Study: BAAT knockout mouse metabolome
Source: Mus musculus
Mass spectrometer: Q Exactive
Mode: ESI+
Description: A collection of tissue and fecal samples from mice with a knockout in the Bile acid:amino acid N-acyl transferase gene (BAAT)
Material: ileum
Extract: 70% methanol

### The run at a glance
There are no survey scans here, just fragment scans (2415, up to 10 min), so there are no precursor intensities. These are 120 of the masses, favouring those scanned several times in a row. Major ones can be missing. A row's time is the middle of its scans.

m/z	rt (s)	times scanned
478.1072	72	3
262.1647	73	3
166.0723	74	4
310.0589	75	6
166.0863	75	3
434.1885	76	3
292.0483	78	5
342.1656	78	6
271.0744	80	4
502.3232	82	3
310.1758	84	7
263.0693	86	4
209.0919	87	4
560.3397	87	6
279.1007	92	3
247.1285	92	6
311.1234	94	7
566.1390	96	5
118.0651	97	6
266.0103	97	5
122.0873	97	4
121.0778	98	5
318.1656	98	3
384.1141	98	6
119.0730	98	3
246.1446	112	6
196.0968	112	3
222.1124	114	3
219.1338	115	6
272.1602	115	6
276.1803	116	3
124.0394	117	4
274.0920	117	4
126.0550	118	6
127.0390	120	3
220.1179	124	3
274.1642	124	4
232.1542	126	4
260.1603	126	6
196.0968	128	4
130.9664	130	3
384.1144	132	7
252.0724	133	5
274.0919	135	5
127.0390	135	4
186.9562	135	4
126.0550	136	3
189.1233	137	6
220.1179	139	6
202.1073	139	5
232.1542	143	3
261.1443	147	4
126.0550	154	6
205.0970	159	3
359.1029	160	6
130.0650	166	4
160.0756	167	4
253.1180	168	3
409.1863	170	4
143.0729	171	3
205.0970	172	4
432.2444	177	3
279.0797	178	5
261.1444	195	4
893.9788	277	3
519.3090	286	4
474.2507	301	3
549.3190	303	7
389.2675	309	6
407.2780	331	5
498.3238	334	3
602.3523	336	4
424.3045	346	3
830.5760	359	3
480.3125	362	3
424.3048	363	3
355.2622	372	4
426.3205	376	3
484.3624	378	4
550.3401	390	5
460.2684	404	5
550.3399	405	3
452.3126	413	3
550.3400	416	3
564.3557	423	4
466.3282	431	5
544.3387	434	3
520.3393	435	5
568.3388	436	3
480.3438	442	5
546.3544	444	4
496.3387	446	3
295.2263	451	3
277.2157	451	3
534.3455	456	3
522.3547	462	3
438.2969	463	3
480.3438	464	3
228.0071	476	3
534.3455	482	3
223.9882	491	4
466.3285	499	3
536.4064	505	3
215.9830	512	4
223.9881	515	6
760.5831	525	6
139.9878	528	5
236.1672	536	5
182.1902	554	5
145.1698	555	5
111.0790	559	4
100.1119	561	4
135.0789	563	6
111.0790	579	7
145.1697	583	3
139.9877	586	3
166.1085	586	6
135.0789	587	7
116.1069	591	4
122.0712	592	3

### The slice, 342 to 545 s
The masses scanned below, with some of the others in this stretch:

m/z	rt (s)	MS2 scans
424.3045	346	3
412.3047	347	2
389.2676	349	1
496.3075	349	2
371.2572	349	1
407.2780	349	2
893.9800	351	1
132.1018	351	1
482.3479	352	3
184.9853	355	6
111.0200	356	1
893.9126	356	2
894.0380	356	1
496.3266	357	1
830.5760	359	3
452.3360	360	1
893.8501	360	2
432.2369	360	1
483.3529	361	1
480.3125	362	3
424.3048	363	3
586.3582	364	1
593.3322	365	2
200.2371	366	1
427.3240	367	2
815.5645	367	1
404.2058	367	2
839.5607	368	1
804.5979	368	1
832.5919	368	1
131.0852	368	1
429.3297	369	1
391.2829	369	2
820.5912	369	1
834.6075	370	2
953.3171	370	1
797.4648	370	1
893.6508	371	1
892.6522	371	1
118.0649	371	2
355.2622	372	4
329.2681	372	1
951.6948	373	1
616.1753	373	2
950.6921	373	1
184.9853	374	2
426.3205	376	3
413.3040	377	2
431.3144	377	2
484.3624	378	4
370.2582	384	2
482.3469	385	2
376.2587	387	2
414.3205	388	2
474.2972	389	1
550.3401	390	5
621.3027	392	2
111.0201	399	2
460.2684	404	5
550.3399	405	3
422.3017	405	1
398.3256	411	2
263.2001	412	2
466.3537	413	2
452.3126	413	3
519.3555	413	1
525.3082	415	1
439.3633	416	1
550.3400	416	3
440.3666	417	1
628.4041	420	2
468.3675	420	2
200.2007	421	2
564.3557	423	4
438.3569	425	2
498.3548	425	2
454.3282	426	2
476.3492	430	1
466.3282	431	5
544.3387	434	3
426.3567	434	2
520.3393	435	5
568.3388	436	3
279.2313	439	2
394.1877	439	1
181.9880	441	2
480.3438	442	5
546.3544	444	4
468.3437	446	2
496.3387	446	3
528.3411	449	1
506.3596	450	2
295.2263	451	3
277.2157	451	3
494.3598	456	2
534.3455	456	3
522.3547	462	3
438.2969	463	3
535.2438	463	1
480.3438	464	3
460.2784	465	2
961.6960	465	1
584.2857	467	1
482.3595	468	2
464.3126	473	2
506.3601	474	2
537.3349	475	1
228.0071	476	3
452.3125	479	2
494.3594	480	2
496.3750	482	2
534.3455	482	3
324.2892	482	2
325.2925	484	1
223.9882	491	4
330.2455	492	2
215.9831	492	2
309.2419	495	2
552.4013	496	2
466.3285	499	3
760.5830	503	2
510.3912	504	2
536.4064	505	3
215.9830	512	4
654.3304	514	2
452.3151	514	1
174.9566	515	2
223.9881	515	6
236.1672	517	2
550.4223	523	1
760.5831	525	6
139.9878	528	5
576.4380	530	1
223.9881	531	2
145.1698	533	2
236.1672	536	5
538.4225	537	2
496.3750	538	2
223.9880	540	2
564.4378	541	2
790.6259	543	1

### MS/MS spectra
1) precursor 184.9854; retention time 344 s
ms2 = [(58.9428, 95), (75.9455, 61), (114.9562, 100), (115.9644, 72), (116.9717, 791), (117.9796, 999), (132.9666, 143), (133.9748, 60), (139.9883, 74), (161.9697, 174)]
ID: Likely inorganic or metal-containing ion. (p = 0.80)

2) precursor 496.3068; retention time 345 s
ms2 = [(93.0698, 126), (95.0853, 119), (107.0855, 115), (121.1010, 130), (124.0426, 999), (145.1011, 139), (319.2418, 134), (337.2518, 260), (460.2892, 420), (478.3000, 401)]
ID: The ion is C27H46NO5S+. (p = 0.99). Likely class: Steroids and steroid derivatives.
Fragment ions: 93.0698: C7H9+; 95.0853: C7H11+; 107.0855: C8H11+; 121.1010: C9H13+; 124.0426: C3H10NO2S+; 145.1011: C11H13+; 319.2418: C24H31+; 337.2518: C24H33O+; 460.2892: C27H42NO3S+ loss of 2 H2O

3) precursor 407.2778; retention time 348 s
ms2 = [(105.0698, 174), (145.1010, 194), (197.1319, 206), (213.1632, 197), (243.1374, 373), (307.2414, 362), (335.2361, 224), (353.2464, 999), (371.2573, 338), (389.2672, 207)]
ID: C24H38O5, seen as [M+H]+. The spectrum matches 3-alpha-7-beta-12-keto, CC(CCC(=O)O)C1CCC2C3C(O)CC4CC(O)CCC4(C)C3CC(=O)C12C (MSI level 2). Compound class: Lipids and lipid-like molecules / Steroids and steroid derivatives.
Fragment ions: 105.0698: C8H9+; 145.1010: C11H13+; 197.1319: C15H17+; 213.1632: C16H21+; 307.2414: C23H31+; 335.2361: C24H31O+; 353.2464: C24H33O2+ loss of 3 H2O; 371.2573: C24H35O3+ loss of 2 H2O; 389.2672: C24H37O4+ loss of H2O

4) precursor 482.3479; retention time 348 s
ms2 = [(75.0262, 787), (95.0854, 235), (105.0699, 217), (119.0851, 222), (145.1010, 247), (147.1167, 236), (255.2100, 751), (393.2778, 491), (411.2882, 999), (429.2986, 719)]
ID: Ion C27H48NO6+, likely [M+NH4]+ of C27H44O6; structure open. (p = 0.93). Likely class: Steroids and steroid derivatives.
Fragment ions: 95.0854: C7H11+; 105.0699: C8H9+; 119.0851: C9H11+; 145.1010: C11H13+; 147.1167: C11H15+; 255.2100: C19H27+; 393.2778: C27H37O2+; 411.2882: C27H39O3+; 429.2986: C27H41O4+ loss of 2 H2O + NH3

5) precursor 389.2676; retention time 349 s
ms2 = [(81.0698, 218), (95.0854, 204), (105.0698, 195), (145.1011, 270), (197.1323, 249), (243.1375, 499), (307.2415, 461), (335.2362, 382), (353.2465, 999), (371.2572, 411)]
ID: Appears at about the same time as scan 3, and together they fit one molecule, C24H38O5, as [M+H]+ there and [M+H-H2O]+ here. So this ion is probably C24H37O4+.
Fragment ions: 81.0698: C6H9+; 95.0854: C7H11+; 105.0698: C8H9+; 145.1011: C11H13+; 197.1323: C15H17+; 243.1375: C16H19O2+; 307.2415: C23H31+; 335.2362: C24H31O+ loss of 3 H2O; 353.2465: C24H33O2+ loss of 2 H2O; 371.2572: C24H35O3+ loss of H2O

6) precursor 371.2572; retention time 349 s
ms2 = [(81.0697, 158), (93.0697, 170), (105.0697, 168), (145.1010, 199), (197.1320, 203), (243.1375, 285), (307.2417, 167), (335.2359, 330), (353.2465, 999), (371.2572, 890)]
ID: The ion is C24H35O3+. (p = 1.00). Likely class: Steroids and steroid derivatives.
Fragment ions: 81.0697: C6H9+; 93.0697: C7H9+; 105.0697: C8H9+; 145.1010: C11H13+; 197.1320: C15H17+; 243.1375: C16H19O2+; 307.2417: C23H31+ loss of CH2O2 + H2O; 335.2359: C24H31O+ loss of 2 H2O; 353.2465: C24H33O2+ loss of H2O; 371.2572: C24H35O3+ precursor

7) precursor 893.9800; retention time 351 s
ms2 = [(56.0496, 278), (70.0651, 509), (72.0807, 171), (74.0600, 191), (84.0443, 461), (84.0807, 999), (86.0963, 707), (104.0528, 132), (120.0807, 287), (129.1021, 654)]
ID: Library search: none. Formula: undetermined. Small ions: 129.1021 C6H13N2O+, 120.0807 C8H10N+, 86.0963 C5H12N+, 84.0807 C5H10N+, 84.0443 C4H6NO+, 74.0600 C3H8NO+, 72.0807 C4H10N+, 70.0651 C4H8N+, 56.0496 C3H6N+. Commonly read as 120.0807 (phenylalanine immonium), 86.0963 (leucine or isoleucine immonium), 84.0807 (lysine or pipecolate immonium), though other structures fit.

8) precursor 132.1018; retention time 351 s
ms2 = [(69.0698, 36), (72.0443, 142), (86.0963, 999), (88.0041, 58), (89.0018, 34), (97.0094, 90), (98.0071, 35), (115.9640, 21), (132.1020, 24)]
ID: [M+H]+ of C6H13NO2; a weak lead is Leucine, CC(C)CC(N)C(=O)O or something close to it. (p = 0.68). Likely class: Carboxylic acids and derivatives.
Fragment ions: 72.0443: C3H6NO+ loss of C3H8O; 86.0963: C5H12N+ loss of CH2O2; 132.1020: C6H14NO2+ precursor

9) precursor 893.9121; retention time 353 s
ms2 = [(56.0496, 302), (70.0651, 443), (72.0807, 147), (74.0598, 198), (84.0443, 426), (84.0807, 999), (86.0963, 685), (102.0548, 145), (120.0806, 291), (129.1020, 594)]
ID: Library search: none. Formula: undetermined. Small ions: 129.1020 C6H13N2O+, 120.0806 C8H10N+, 102.0548 C4H8NO2+, 86.0963 C5H12N+, 84.0807 C5H10N+, 84.0443 C4H6NO+, 74.0598 C3H8NO+, 72.0807 C4H10N+, 70.0651 C4H8N+, 56.0496 C3H6N+. Commonly read as 120.0806 (phenylalanine immonium), 86.0963 (leucine or isoleucine immonium), 84.0807 (lysine or pipecolate immonium), though other structures fit.

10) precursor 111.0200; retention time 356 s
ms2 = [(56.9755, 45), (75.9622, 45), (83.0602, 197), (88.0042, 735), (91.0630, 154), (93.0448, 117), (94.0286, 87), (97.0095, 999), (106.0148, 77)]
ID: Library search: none. Formula: undetermined.

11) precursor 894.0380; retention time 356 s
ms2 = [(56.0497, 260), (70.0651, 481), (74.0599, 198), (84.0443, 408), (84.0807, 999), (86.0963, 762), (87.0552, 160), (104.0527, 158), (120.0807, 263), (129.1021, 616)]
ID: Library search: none. Formula: undetermined. Small ions: 129.1021 C6H13N2O+, 120.0807 C8H10N+, 87.0552 C3H7N2O+, 86.0963 C5H12N+, 84.0807 C5H10N+, 84.0443 C4H6NO+, 74.0599 C3H8NO+, 70.0651 C4H8N+, 56.0497 C3H6N+. Commonly read as 120.0807 (phenylalanine immonium), 86.0963 (leucine or isoleucine immonium), 84.0807 (lysine or pipecolate immonium), though other structures fit.

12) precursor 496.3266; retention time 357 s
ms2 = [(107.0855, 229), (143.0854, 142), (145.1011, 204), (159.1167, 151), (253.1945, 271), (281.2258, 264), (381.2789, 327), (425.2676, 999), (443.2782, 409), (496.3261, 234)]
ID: Ion C27H46NO7+, likely [M+NH4]+ of C27H42O7; structure open. (p = 0.88). Likely class: Steroids and steroid derivatives.
Ranked candidates for C27H42O7 [M+NH4]+: CC(CC=CC(C(=O)O)C(=O)O)C1CCC2C3C(O)CC4CC(O)CCC4(C)C3CC(O)C12C (in silico), p=0.18; none of these, p=0.82
Fragment ions: 107.0855: C8H11+; 143.0854: C11H11+; 145.1011: C11H13+; 159.1167: C12H15+; 253.1945: C19H25+; 381.2789: C26H37O2+; 425.2676: C27H37O4+; 443.2782: C27H39O5+ loss of 2 H2O + NH3; 496.3261: C27H46NO7+ precursor

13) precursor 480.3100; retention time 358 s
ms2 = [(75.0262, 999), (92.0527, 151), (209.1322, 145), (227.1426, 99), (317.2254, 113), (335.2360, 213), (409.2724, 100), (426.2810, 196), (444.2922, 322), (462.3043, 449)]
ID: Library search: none. Formula: undetermined.

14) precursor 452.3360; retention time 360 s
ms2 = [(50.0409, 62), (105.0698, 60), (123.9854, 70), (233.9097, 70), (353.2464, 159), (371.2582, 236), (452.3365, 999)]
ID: Best ion formula, uncertain: C26H46NO5+. (p = 0.72). Likely class: Steroids and steroid derivatives.
Ranked candidates for C26H42O5 [M+NH4]+: CCOC(=O)CCC(C)C1CCC2C3C(=O)CC4CC(O)CCC4(C)C3CC(O)C12C, p=0.38; CCOC(=O)CCC(C)C1CCC2C3C(O)CC4CC(O)CCC4(C)C3CC(=O)C12C (in silico), p=0.04; CCOC1CCC(C)(C2CCC3(C)C(C(C)CCC(=O)O)CCC3C2CC=O)C(=O)C1, p=0.03; none of these, p=0.55
Fragment ions: 105.0698: C8H9+; 353.2464: C24H33O2+; 371.2582: C24H35O3+; 452.3365: C26H46NO5+ precursor

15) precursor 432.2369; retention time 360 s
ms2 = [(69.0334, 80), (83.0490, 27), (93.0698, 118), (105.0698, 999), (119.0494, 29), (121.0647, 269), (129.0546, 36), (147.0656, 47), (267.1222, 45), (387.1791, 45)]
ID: Best ion formula, uncertain: C24H34NO6+. (p = 0.85).
Fragment ions: 69.0334: C4H5O+; 93.0698: C7H9+; 105.0698: C8H9+; 121.0647: C8H9O+; 147.0656: C6H11O4+; 267.1222: C14H19O5+; 387.1791: C22H27O6+ loss of C2H7N

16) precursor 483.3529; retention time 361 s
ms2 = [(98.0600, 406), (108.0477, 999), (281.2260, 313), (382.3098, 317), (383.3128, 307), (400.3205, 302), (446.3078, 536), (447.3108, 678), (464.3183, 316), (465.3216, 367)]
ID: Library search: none. Formula: undetermined. Small ions: 98.0600 C5H8NO+.

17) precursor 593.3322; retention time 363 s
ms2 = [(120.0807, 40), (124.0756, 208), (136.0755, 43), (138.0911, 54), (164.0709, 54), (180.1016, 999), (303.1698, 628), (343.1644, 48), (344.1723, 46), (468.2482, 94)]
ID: [M+H]+ of C33H44N4O6, probably Urobilinogen, CCC1=C(C)C(Cc2[nH]c(Cc3[nH]c(CC4NC(=O)C(C)=C4CC)c(C)c3CCC(=O)O)c(CCC(=O)O)c2C)NC1=O. (p = 0.71). Likely class: Tetrapyrroles and derivatives.
Ranked candidates for C33H44N4O6 [M+H]+: Urobilinogen, CCC1=C(C)C(Cc2[nH]c(Cc3[nH]c(CC4NC(=O)C(C)=C4CC)c(C)c3CCC(=O)O)c(CCC(=O)O)c2C)NC1=O, p=0.71; CCC1=C(C)C(Cc2[nH]c(Cc3[nH]c(CC4NC(=O)C(CC)=C4C)c(C)c3CCC(=O)O)c(CCC(=O)O)c2C)NC1=O, p=0.06; none of these, p=0.23
Fragment ions: 120.0807: C8H10N+; 124.0756: C7H10NO+; 136.0755: C8H10NO+; 138.0911: C8H12NO+; 164.0709: C9H10NO2+; 180.1016: C10H14NO2+; 303.1698: C17H23N2O3+; 343.1644: C19H23N2O4+; 468.2482: C26H34N3O5+

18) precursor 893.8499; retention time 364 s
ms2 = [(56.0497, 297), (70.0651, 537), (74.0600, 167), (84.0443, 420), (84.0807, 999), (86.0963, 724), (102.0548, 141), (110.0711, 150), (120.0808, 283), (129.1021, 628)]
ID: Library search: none. Formula: undetermined. Small ions: 129.1021 C6H13N2O+, 120.0808 C8H10N+, 110.0711 C5H8N3+, 102.0548 C4H8NO2+, 86.0963 C5H12N+, 84.0807 C5H10N+, 84.0443 C4H6NO+, 74.0600 C3H8NO+, 70.0651 C4H8N+, 56.0497 C3H6N+. Commonly read as 120.0808 (phenylalanine immonium), 86.0963 (leucine or isoleucine immonium), 84.0807 (lysine or pipecolate immonium), though other structures fit.

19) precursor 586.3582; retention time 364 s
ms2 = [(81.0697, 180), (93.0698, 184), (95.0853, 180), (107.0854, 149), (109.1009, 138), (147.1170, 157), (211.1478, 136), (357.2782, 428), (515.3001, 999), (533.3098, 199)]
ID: [M+NH4]+ of C30H48O10; a weak lead is chenodeoxycholoyl-24-O-(beta-glucuronate), CC(CCC(=O)OC1OC(C(=O)O)C(O)C(O)C1O)C1CCC2C3C(O)CC4CC(O)CCC4(C)C3CCC12C or something close to it. (p = 0.52). Likely class: Steroids and steroid derivatives.
Ranked candidates for C30H48O10 [M+NH4]+: chenodeoxycholoyl-24-O-(beta-glucuronate), CC(CCC(=O)OC1OC(C(=O)O)C(O)C(O)C1O)C1CCC2C3C(O)CC4CC(O)CCC4(C)C3CCC12C, p=0.21; hyodeoxycholate 6-O-(beta-glucuronate), CC(CCC(=O)O)C1CCC2C3CC(OC4OC(C(=O)O)C(O)C(O)C4O)C4CC(O)CCC4(C)C3CCC12C, p=0.13; hyodeoxycholoyl-24-O-(beta-glucuronate), CC(CCC(=O)OC1OC(C(=O)O)C(O)C(O)C1O)C1CCC2C3CC(O)C4CC(O)CCC4(C)C3CCC12C, p=0.08; deoxycholoyl-24-O-(beta-glucuronate), CC(CCC(=O)OC1OC(C(=O)O)C(O)C(O)C1O)C1CCC2C3CCC4CC(O)CCC4(C)C3CC(O)C12C, p=0.08; CC(CCC(=O)O)C1CCC2C3C(O)CC4CC(OC5OC(C(=O)O)C(O)C(O)C5O)CCC4(C)C3CCC12C, p=0.06; none of these, p=0.44
Fragment ions: 81.0697: C6H9+; 93.0698: C7H9+; 95.0853: C7H11+; 107.0854: C8H11+; 109.1009: C8H13+; 147.1170: C11H15+; 211.1478: C16H19+; 357.2782: C24H37O2+; 515.3001: C30H43O7+; 533.3098: C30H45O8+ loss of 2 H2O + NH3

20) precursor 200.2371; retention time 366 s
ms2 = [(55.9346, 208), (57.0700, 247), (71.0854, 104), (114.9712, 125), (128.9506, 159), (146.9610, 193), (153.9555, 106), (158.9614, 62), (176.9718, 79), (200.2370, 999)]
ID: The ion is C13H30N+.

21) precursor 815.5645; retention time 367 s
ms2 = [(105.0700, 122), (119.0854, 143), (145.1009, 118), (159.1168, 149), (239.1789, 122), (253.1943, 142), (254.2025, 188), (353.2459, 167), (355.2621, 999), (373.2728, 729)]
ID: Best ion formula, uncertain: C48H79O10+. Another ion of the same compound would help confirm this. (p = 0.68).
Fragment ions: 105.0700: C8H9+; 119.0854: C9H11+; 145.1009: C11H13+; 159.1168: C12H15+; 239.1789: C18H23+; 253.1943: C19H25+; 254.2025: C19H26+•; 353.2459: C24H33O2+; 355.2621: C24H35O2+; 373.2728: C24H37O3+

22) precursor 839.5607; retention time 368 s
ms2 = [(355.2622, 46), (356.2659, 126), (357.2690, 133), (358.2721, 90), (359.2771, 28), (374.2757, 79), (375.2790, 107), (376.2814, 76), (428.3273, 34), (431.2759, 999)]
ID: Best ion formula, uncertain: C48H80NaO10+. (p = 0.84). Likely class: Steroids and steroid derivatives.
Fragment ions: 355.2622: C24H35O2+; 431.2759: C24H40NaO5+

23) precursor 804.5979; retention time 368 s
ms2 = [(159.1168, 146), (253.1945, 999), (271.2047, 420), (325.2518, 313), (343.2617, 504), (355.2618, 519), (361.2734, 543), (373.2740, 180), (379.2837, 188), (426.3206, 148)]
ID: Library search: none. Formula: undetermined. Small ions: 159.1168 C12H15+.

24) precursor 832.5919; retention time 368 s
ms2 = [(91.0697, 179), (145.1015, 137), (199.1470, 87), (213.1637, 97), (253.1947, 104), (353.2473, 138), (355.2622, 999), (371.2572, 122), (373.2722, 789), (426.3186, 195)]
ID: Ion C48H82NO10+, likely [M+NH4]+ of C48H78O10; structure open. A better scan would help confirm this. (p = 0.77).
Fragment ions: 145.1015: C11H13+; 199.1470: C15H19+; 213.1637: C16H21+; 253.1947: C19H25+; 353.2473: C24H33O2+; 355.2622: C24H35O2+; 371.2572: C24H35O3+; 373.2722: C24H37O3+

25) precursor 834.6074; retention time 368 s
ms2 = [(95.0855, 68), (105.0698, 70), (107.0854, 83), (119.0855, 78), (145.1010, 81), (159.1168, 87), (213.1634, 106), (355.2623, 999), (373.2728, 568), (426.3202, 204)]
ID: [2M+NH4]+ of C24H40O5; best candidate, uncertain: cholic acid, CC(CCC(=O)O)C1CCC2C3C(O)CC4CC(O)CCC4(C)C3CC(O)C12C. (p = 0.53). Likely class: Steroids and steroid derivatives. Another ion of the same compound would help confirm this.
Fragment ions: 95.0855: C7H11+; 105.0698: C8H9+; 107.0854: C8H11+; 119.0855: C9H11+; 145.1010: C11H13+; 159.1168: C12H15+; 213.1634: C16H21+; 355.2623: C24H35O2+; 373.2728: C24H37O3+; 426.3202: C24H44NO5+

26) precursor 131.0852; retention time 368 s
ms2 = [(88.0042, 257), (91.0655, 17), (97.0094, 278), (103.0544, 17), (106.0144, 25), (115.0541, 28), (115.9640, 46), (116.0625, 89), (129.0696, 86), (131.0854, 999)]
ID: The ion is C10H11+. Possibly formed in the source.

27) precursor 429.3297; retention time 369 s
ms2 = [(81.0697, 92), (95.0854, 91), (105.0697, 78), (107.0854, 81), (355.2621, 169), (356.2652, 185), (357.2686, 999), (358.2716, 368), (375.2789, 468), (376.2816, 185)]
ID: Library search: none. Formula: undetermined. Small ions: 107.0854 C8H11+, 105.0697 C8H9+, 95.0854 C7H11+, 81.0697 C6H9+.

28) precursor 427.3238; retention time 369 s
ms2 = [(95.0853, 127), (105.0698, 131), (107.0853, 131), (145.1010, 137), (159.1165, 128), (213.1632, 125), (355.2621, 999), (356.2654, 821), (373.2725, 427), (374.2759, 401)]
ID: [M+NH4]+ of C24H40O5; best candidate, uncertain: cholic acid, CC(CCC(=O)O)C1CCC2C3C(O)CC4CC(O)CCC4(C)C3CC(O)C12C. (p = 0.53) Likely class: Steroids and steroid derivatives. The selected precursor is its M+1 isotope peak.

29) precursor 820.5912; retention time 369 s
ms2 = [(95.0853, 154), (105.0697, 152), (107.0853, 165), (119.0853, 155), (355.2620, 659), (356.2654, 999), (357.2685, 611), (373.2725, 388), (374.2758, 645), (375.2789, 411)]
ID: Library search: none. Formula: undetermined. Small ions: 119.0853 C9H11+, 107.0853 C8H11+, 105.0697 C8H9+, 95.0853 C7H11+.

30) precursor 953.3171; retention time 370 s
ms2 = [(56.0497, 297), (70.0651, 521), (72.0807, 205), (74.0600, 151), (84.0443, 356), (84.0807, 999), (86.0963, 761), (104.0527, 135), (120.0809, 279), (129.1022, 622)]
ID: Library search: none. Formula: undetermined. Small ions: 129.1022 C6H13N2O+, 120.0809 C8H10N+, 86.0963 C5H12N+, 84.0807 C5H10N+, 84.0443 C4H6NO+, 74.0600 C3H8NO+, 72.0807 C4H10N+, 70.0651 C4H8N+, 56.0497 C3H6N+. Commonly read as 120.0809 (phenylalanine immonium), 86.0963 (leucine or isoleucine immonium), 84.0807 (lysine or pipecolate immonium), though other structures fit.

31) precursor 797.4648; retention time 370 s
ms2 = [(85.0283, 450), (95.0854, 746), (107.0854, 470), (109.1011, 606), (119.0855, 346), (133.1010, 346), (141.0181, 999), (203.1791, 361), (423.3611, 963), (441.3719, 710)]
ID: [M+H]+ of C42H68O14; a weak lead is Soyasaponin III, CC1(C)CC(O)C2(C)CCC3(C)C(=CCC4C5(C)CCC(OC6OC(C(=O)O)C(O)C(O)C6OC6OC(CO)C(O)C(O)C6O)C(C)(CO)C5CCC43C)C2C1 or something close to it. (p = 0.52).
Ranked candidates for C42H68O14 [M+H]+: Soyasaponin III, CC1(C)CC(O)C2(C)CCC3(C)C(=CCC4C5(C)CCC(OC6OC(C(=O)O)C(O)C(O)C6OC6OC(CO)C(O)C(O)C6O)C(C)(CO)C5CCC43C)C2C1, p=0.29; none of these, p=0.71
Fragment ions: 85.0283: C4H5O2+; 95.0854: C7H11+; 107.0854: C8H11+; 109.1011: C8H13+; 119.0855: C9H11+; 133.1010: C10H13+; 141.0181: C6H5O4+; 203.1791: C15H23+; 423.3611: C30H47O+; 441.3719: C30H49O2+

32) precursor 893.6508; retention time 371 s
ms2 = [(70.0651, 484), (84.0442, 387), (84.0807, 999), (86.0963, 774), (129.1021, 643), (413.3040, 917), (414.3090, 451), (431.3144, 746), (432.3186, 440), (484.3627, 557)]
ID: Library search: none. Formula: undetermined. Small ions: 129.1021 C6H13N2O+, 86.0963 C5H12N+, 84.0807 C5H10N+, 84.0442 C4H6NO+, 70.0651 C4H8N+. Commonly read as 86.0963 (leucine or isoleucine immonium), 84.0807 (lysine or pipecolate immonium), 84.0442 (glutamate or glutamine fragment), though other structures fit.

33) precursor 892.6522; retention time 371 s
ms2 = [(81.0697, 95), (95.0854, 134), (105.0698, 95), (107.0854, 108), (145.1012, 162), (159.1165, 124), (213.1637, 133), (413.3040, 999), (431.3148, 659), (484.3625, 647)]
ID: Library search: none. Formula: undetermined. Small ions: 159.1165 C12H15+, 145.1012 C11H13+, 107.0854 C8H11+, 105.0698 C8H9+, 95.0854 C7H11+, 81.0697 C6H9+.

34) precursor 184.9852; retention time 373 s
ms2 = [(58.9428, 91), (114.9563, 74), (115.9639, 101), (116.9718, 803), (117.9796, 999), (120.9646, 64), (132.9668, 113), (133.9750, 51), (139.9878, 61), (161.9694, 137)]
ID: Likely inorganic or metal-containing ion. (p = 0.80)

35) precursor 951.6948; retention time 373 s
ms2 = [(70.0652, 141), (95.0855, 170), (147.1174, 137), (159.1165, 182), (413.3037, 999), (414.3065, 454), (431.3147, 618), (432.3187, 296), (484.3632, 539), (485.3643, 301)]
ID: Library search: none. Formula: undetermined. Small ions: 159.1165 C12H15+, 95.0855 C7H11+, 70.0652 C4H8N+.

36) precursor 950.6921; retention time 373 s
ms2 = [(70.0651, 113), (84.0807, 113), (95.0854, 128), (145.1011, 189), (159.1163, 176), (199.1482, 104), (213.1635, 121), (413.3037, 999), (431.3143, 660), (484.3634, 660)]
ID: [2M+NH4]+ of C27H46O6; a weak lead is CC(CCCC(CO)C(=O)O)C1CCC2C3C(O)CC4CC(O)CCC4(C)C3CC(O)C12C or something close to it. (p = 0.70). Likely class: Steroids and steroid derivatives. Another ion of the same compound would help confirm this.
Fragment ions: 70.0651: C4H8N+; 84.0807: C5H10N+; 95.0854: C7H11+; 145.1011: C11H13+; 159.1163: C12H15+; 199.1482: C15H19+; 213.1635: C16H21+; 413.3037: C27H41O3+; 431.3143: C27H43O4+; 484.3634: C27H50NO6+

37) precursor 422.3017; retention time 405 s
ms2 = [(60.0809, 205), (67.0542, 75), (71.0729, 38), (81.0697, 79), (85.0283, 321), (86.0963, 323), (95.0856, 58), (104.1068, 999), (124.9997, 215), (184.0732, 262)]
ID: Best ion formula, uncertain: C21H45NO5P+. (p = 0.81).
Ranked candidates for C21H45NO5P [M]+: CCCCCCCCCCCCCCCC(=O)OP(=O)(O)OCC[N+](C)(C)C, p=0.10; none of these, p=0.90
Fragment ions: 60.0809: C3H10N+; 67.0542: C5H7+; 81.0697: C6H9+; 85.0283: C4H5O2+; 86.0963: C5H12N+; 95.0856: C7H11+; 104.1068: C5H14NO+; 124.9997: C2H6O4P+; 184.0732: C5H15NO4P+

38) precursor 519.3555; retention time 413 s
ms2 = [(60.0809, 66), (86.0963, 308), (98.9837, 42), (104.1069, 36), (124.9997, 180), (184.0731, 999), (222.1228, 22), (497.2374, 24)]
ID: Likely the lipid SM 21:2;O2 (C26H51N2O6P, [M+H]+). (p = 0.86).
Fragment ions: 60.0809: C3H10N+; 86.0963: C5H12N+; 98.9837: H4O4P+; 124.9997: C2H6O4P+; 184.0731: C5H15NO4P+

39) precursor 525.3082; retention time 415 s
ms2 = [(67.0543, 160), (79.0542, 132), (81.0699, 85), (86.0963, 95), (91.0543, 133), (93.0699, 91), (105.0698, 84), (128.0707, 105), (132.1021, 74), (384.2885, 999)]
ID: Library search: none. Candidate ion formulas, none certain: C27H46N2O6P+, score 0.59. Top candidate: [M+H]+ of C27H45N2O6P. Under C27H46N2O6P+: peaks explained: 384.2885 C25H38NO2+, 132.1021 C6H14NO2+, 128.0707 C6H10NO2+, 105.0698 C8H9+, 93.0699 C7H9+, 91.0543 C7H7+, 86.0963 C5H12N+, 81.0699 C6H9+, 79.0542 C6H7+, 67.0543 C5H7+. Mass differences fit C2H8NO4P to 384.2885.

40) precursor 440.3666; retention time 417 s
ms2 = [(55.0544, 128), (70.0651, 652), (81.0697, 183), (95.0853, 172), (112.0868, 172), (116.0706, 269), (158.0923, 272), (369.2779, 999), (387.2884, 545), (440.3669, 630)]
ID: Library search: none. Formula: undetermined. Small ions: 158.0923 C6H12N3O2+, 116.0706 C5H10NO2+, 112.0868 C5H10N3+, 95.0853 C7H11+, 81.0697 C6H9+, 70.0651 C4H8N+, 55.0544 C4H7+. Commonly read as 70.0651 (proline immonium), though other structures fit.

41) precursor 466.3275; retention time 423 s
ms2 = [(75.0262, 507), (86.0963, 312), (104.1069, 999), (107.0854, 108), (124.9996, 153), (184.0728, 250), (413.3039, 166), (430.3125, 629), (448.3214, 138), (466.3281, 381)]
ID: Tentatively the lipid LPC O-15:1 (C23H48NO6P, [M+H]+). A better scan would help confirm this. (p = 0.63).
Fragment ions: 86.0963: C5H12N+; 104.1069: C5H14NO+; 107.0854: C8H11+; 124.9996: C2H6O4P+; 184.0728: C5H15NO4P+; 466.3281: C23H49NO6P+ precursor

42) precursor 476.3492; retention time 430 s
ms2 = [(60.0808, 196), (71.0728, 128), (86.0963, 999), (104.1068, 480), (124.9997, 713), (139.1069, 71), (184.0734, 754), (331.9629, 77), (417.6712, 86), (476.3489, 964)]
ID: Best ion formula, uncertain: C25H51NO5P+. (p = 0.88).
Fragment ions: 60.0808: C3H10N+; 86.0963: C5H12N+; 104.1068: C5H14NO+; 124.9997: C2H6O4P+; 184.0734: C5H15NO4P+; 476.3489: C25H51NO5P+ precursor

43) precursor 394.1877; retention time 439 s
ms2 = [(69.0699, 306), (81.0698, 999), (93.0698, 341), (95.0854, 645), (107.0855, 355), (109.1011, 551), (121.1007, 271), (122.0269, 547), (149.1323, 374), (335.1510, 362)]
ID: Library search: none. Candidate ion formulas, none certain: C17H32NO7S+, score 0.55. Under C17H32NO7S+: fragments: 335.1510 C15H27O6S+, 149.1323 C11H17+, 122.0269 C3H8NO2S+, 121.1007 C9H13+, 109.1011 C8H13+, 107.0855 C8H11+, 95.0854 C7H11+, 93.0698 C7H9+, 81.0698 C6H9+, 69.0699 C5H9+.

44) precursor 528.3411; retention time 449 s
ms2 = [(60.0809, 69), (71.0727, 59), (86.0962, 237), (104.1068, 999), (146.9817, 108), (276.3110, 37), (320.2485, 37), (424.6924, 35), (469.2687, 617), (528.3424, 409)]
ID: Likely the lipid LPC O-18:2 (C26H52NO6P, [M+Na]+). (p = 0.82).
Fragment ions: 60.0809: C3H10N+; 86.0962: C5H12N+; 104.1068: C5H14NO+; 146.9817: C2H5NaO4P+; 469.2687: C23H43NaO6P+ loss of C3H9N; 528.3424: C26H52NNaO6P+ precursor

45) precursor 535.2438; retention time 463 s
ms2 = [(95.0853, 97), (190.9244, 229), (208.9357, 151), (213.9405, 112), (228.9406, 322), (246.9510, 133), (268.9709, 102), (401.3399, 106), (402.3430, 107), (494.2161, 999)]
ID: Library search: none. Formula: undetermined. Small ions: 95.0853 C7H11+.

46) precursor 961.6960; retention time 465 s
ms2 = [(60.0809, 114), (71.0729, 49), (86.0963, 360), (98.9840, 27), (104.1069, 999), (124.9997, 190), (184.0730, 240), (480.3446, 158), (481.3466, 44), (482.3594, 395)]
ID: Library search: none. Formula: undetermined. Small ions: 104.1069 C5H14NO+, 86.0963 C5H12N+, 60.0809 C3H10N+. Commonly read as 104.1069 (choline), though other structures fit.

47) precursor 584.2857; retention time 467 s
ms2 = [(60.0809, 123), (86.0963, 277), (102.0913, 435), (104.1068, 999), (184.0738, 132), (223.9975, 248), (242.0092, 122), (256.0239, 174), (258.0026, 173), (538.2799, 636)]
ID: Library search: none. Candidate ion formulas, none certain: C27H47NNaO9S+, score 0.17. Mass differences fit CH2O2 to 538.2799. Small ions: 104.1068 C5H14NO+, 102.0913 C5H12NO+, 86.0963 C5H12N+, 60.0809 C3H10N+. Commonly read as 104.1068 (choline), though other structures fit.

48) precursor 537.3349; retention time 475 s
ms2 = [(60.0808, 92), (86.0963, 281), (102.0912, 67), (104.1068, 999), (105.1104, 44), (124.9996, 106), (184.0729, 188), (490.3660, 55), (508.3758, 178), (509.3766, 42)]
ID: Tentatively the lipid LPC 18:2;O (C26H50NO8P, [M+H]+). The selected precursor is its M+1 isotope peak. (p = 0.74)

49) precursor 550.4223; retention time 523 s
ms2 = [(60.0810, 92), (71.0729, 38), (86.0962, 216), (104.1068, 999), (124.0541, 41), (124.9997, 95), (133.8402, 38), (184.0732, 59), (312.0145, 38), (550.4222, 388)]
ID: Likely the lipid LPC O-21:1 (C29H60NO6P, [M+H]+). (p = 0.80).
Fragment ions: 60.0810: C3H10N+; 86.0962: C5H12N+; 104.1068: C5H14NO+; 124.9997: C2H6O4P+; 184.0732: C5H15NO4P+; 550.4222: C29H61NO6P+ precursor

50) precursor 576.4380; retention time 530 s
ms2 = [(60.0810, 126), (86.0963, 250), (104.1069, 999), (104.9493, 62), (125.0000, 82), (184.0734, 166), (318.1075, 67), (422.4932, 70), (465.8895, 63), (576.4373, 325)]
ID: Ion C31H63NO6P+, likely [M+H]+ of C31H62NO6P; structure open. (p = 0.82). Likely class: Glycerophospholipids.
Ranked candidates for C31H62NO6P [M+H]+: CCCCCCCCCCCC(=O)C(COP(=O)([O-])OCC[N+](C)(C)C)C(=O)CCCCCCCCCCC, p=0.28; CCCCCCCCCCCCCCCCCCC1(C(=O)OCC)CCCC1OP(=O)([O-])OCC[N+](C)(C)C, p=0.08; none of these, p=0.64
Fragment ions: 60.0810: C3H10N+; 86.0963: C5H12N+; 104.1069: C5H14NO+; 125.0000: C2H6O4P+; 184.0734: C5H15NO4P+; 576.4373: C31H63NO6P+ precursor

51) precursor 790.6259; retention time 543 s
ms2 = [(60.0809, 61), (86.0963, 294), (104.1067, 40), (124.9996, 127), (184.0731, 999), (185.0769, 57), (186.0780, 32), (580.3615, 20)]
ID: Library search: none. Formula: undetermined. Small ions: 86.0963 C5H12N+, 60.0809 C3H10N+.

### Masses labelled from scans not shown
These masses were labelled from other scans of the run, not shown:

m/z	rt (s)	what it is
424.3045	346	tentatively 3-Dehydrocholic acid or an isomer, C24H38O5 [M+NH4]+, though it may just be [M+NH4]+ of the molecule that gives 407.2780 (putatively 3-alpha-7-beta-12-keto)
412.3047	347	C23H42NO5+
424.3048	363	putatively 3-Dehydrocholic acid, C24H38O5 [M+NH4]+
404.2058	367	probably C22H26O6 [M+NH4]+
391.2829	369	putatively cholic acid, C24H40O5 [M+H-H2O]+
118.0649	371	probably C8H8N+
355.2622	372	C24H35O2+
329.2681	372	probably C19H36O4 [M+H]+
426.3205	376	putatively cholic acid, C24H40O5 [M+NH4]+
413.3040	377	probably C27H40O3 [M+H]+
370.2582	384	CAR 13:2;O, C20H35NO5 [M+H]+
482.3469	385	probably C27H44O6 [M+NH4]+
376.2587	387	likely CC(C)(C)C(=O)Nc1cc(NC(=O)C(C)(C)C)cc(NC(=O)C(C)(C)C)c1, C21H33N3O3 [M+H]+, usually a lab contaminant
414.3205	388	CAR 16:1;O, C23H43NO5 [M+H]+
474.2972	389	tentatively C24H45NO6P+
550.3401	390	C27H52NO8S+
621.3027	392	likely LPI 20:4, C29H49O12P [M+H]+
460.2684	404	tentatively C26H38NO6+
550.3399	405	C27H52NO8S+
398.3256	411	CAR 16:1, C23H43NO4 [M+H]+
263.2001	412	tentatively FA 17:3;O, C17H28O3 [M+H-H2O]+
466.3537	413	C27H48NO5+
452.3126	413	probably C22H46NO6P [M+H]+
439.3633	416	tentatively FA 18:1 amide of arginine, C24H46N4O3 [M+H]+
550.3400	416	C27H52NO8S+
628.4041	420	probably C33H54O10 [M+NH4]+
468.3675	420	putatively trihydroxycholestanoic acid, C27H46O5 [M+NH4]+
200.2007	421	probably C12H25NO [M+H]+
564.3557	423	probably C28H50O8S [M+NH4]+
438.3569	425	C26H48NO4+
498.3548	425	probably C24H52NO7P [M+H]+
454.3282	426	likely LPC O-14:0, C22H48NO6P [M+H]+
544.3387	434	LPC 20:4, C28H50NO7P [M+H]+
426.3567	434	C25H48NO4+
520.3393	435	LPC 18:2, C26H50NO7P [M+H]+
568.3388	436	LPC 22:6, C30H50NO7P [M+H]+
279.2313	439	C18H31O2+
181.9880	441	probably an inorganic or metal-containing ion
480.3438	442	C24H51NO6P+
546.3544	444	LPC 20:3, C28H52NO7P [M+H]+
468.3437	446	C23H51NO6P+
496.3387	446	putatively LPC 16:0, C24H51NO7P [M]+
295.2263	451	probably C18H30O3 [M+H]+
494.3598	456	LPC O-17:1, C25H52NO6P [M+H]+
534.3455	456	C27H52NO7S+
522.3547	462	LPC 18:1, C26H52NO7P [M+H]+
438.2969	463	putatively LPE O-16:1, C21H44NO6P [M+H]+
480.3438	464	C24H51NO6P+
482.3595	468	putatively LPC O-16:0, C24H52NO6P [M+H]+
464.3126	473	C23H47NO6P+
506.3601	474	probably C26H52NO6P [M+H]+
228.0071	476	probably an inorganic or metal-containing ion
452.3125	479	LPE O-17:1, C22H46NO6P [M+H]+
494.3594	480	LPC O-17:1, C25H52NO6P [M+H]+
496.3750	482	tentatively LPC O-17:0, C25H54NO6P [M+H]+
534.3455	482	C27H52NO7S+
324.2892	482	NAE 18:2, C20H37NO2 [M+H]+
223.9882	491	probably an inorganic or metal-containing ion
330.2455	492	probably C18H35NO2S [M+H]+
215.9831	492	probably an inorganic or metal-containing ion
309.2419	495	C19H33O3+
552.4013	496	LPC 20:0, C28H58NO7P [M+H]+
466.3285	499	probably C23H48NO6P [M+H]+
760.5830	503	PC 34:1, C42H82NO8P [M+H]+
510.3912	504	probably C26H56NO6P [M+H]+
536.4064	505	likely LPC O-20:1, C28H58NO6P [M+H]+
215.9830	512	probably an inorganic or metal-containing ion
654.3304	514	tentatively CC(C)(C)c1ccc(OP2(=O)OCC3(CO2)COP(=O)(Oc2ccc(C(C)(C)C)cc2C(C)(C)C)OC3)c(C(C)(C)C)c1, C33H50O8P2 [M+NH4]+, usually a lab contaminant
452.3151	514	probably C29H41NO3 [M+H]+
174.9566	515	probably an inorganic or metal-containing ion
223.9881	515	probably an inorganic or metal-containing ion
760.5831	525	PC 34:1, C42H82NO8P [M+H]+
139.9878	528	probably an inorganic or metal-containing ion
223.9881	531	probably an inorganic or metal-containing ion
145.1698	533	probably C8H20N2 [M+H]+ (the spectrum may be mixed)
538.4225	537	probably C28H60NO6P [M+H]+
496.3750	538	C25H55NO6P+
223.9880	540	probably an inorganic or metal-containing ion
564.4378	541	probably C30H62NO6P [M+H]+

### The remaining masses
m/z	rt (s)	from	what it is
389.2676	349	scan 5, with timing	probably [M+H-H2O]+ of the molecule that gives 407.2780 (putatively 3-alpha-7-beta-12-keto)
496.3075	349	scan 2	C27H46NO5S+
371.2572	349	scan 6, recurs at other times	C24H35O3+ (perhaps background, or a peak's tail)
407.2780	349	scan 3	putatively 3-alpha-7-beta-12-keto, C24H38O5 [M+H]+
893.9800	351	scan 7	unknown
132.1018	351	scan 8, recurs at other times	tentatively Leucine or an isomer, C6H13NO2 [M+H]+ (perhaps background, or a peak's tail)
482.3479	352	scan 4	probably C27H44O6 [M+NH4]+
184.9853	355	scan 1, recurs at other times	probably an inorganic or metal-containing ion (perhaps background, or a peak's tail)
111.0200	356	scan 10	unknown
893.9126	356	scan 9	unknown
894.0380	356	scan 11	unknown
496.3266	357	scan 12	probably C27H42O7 [M+NH4]+
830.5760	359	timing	probably [2M+NH4]+ of the molecule that gives 424.3048 (putatively 3-Dehydrocholic acid)
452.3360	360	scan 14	tentatively C26H46NO5+
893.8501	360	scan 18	unknown
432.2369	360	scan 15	tentatively C24H34NO6+
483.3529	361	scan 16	unknown
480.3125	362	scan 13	unknown
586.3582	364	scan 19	tentatively chenodeoxycholoyl-24-O-(beta-glucuronate) or an isomer, C30H48O10 [M+NH4]+
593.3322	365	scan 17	likely Urobilinogen, C33H44N4O6 [M+H]+
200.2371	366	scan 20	probably C13H30N+
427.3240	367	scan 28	perhaps an isotope peak of C24H44NO5+
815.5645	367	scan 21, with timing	probably [M+H]+ of the molecule that gives 832.5919 (C48H78O10)
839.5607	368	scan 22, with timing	probably [2M+Na]+ of the molecule that gives 391.2829 (putatively cholic acid)
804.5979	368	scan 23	unknown
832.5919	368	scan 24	probably C48H78O10 [M+NH4]+
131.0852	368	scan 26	probably C10H11+
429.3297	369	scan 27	unknown
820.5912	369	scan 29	unknown
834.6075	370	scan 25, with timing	probably [2M+NH4]+ of the molecule that gives 391.2829 (putatively cholic acid)
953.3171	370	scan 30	unknown
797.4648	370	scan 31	tentatively Soyasaponin III or an isomer, C42H68O14 [M+H]+
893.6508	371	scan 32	unknown
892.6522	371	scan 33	unknown
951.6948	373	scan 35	unknown
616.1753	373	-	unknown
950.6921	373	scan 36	tentatively CC(CCCC(CO)C(=O)O)C1CCC2C3C(O)CC4CC(O)CCC4(C)C3CC(O)C12C or an isomer, C27H46O6 [2M+NH4]+
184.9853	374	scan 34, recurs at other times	probably an inorganic or metal-containing ion (perhaps background, or a peak's tail)
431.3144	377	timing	probably [M+H-2H2O]+ of the molecule that gives 950.6921 (C27H46O6)
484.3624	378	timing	probably [M+NH4]+ of the molecule that gives 950.6921 (C27H46O6)
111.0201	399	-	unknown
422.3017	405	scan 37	tentatively C21H45NO5P+
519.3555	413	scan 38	likely SM 21:2;O2, C26H51N2O6P [M+H]+
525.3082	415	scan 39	unknown
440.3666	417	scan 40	unknown
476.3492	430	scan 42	tentatively C25H51NO5P+
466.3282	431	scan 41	tentatively LPC O-15:1, C23H48NO6P [M+H]+
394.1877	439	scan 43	unknown
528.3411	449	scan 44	likely LPC O-18:2, C26H52NO6P [M+Na]+
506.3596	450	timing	probably [M+H]+ of the molecule that gives 528.3411 (likely LPC O-18:2)
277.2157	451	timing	probably [M+H-H2O]+ of the molecule that gives 295.2263 (C18H30O3)
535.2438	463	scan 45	unknown
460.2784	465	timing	probably [M+Na]+ of the molecule that gives 438.2969 (putatively LPE O-16:1)
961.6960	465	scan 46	unknown
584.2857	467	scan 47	unknown
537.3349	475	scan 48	perhaps an isotope peak of C26H51NO8P+
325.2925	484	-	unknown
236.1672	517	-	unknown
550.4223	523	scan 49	likely LPC O-21:1, C29H60NO6P [M+H]+
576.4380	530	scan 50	probably C31H62NO6P [M+H]+
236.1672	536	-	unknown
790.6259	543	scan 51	unknown

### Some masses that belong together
- At 349 s, 2 masses probably come from one molecule, putatively 3-alpha-7-beta-12-keto (C24H38O5): 407.2780 [M+H]+ and 389.2676 [M+H-H2O]+.
- At 363 s, 2 masses probably come from one molecule, putatively 3-Dehydrocholic acid (C24H38O5): 424.3048 [M+NH4]+ and 830.5760 [2M+NH4]+.
- At 368 s, 2 masses probably come from one molecule, C48H78O10: 832.5919 [M+NH4]+ and 815.5645 [M+H]+.
- At 369 s, 3 masses probably come from one molecule, putatively cholic acid (C24H40O5): 391.2829 [M+H-H2O]+, 839.5607 [2M+Na]+ and 834.6075 [2M+NH4]+.
- At 373 s, 3 masses probably come from one molecule, tentatively CC(CCCC(CO)C(=O)O)C1CCC2C3C(O)CC4CC(O)CCC4(C)C3CC(O)C12C or an isomer (C27H46O6): 950.6921 [2M+NH4]+, 484.3624 [M+NH4]+ and 431.3144 [M+H-2H2O]+.
- At 449 s, 2 masses probably come from one molecule, likely LPC O-18:2 (C26H52NO6P): 528.3411 [M+Na]+ and 506.3596 [M+H]+.
- At 451 s, 2 masses probably come from one molecule, C18H30O3: 295.2263 [M+H]+ and 277.2157 [M+H-H2O]+.
- At 463 s, 2 masses probably come from one molecule, putatively LPE O-16:1 (C21H44NO6P): 438.2969 [M+H]+ and 460.2784 [M+Na]+.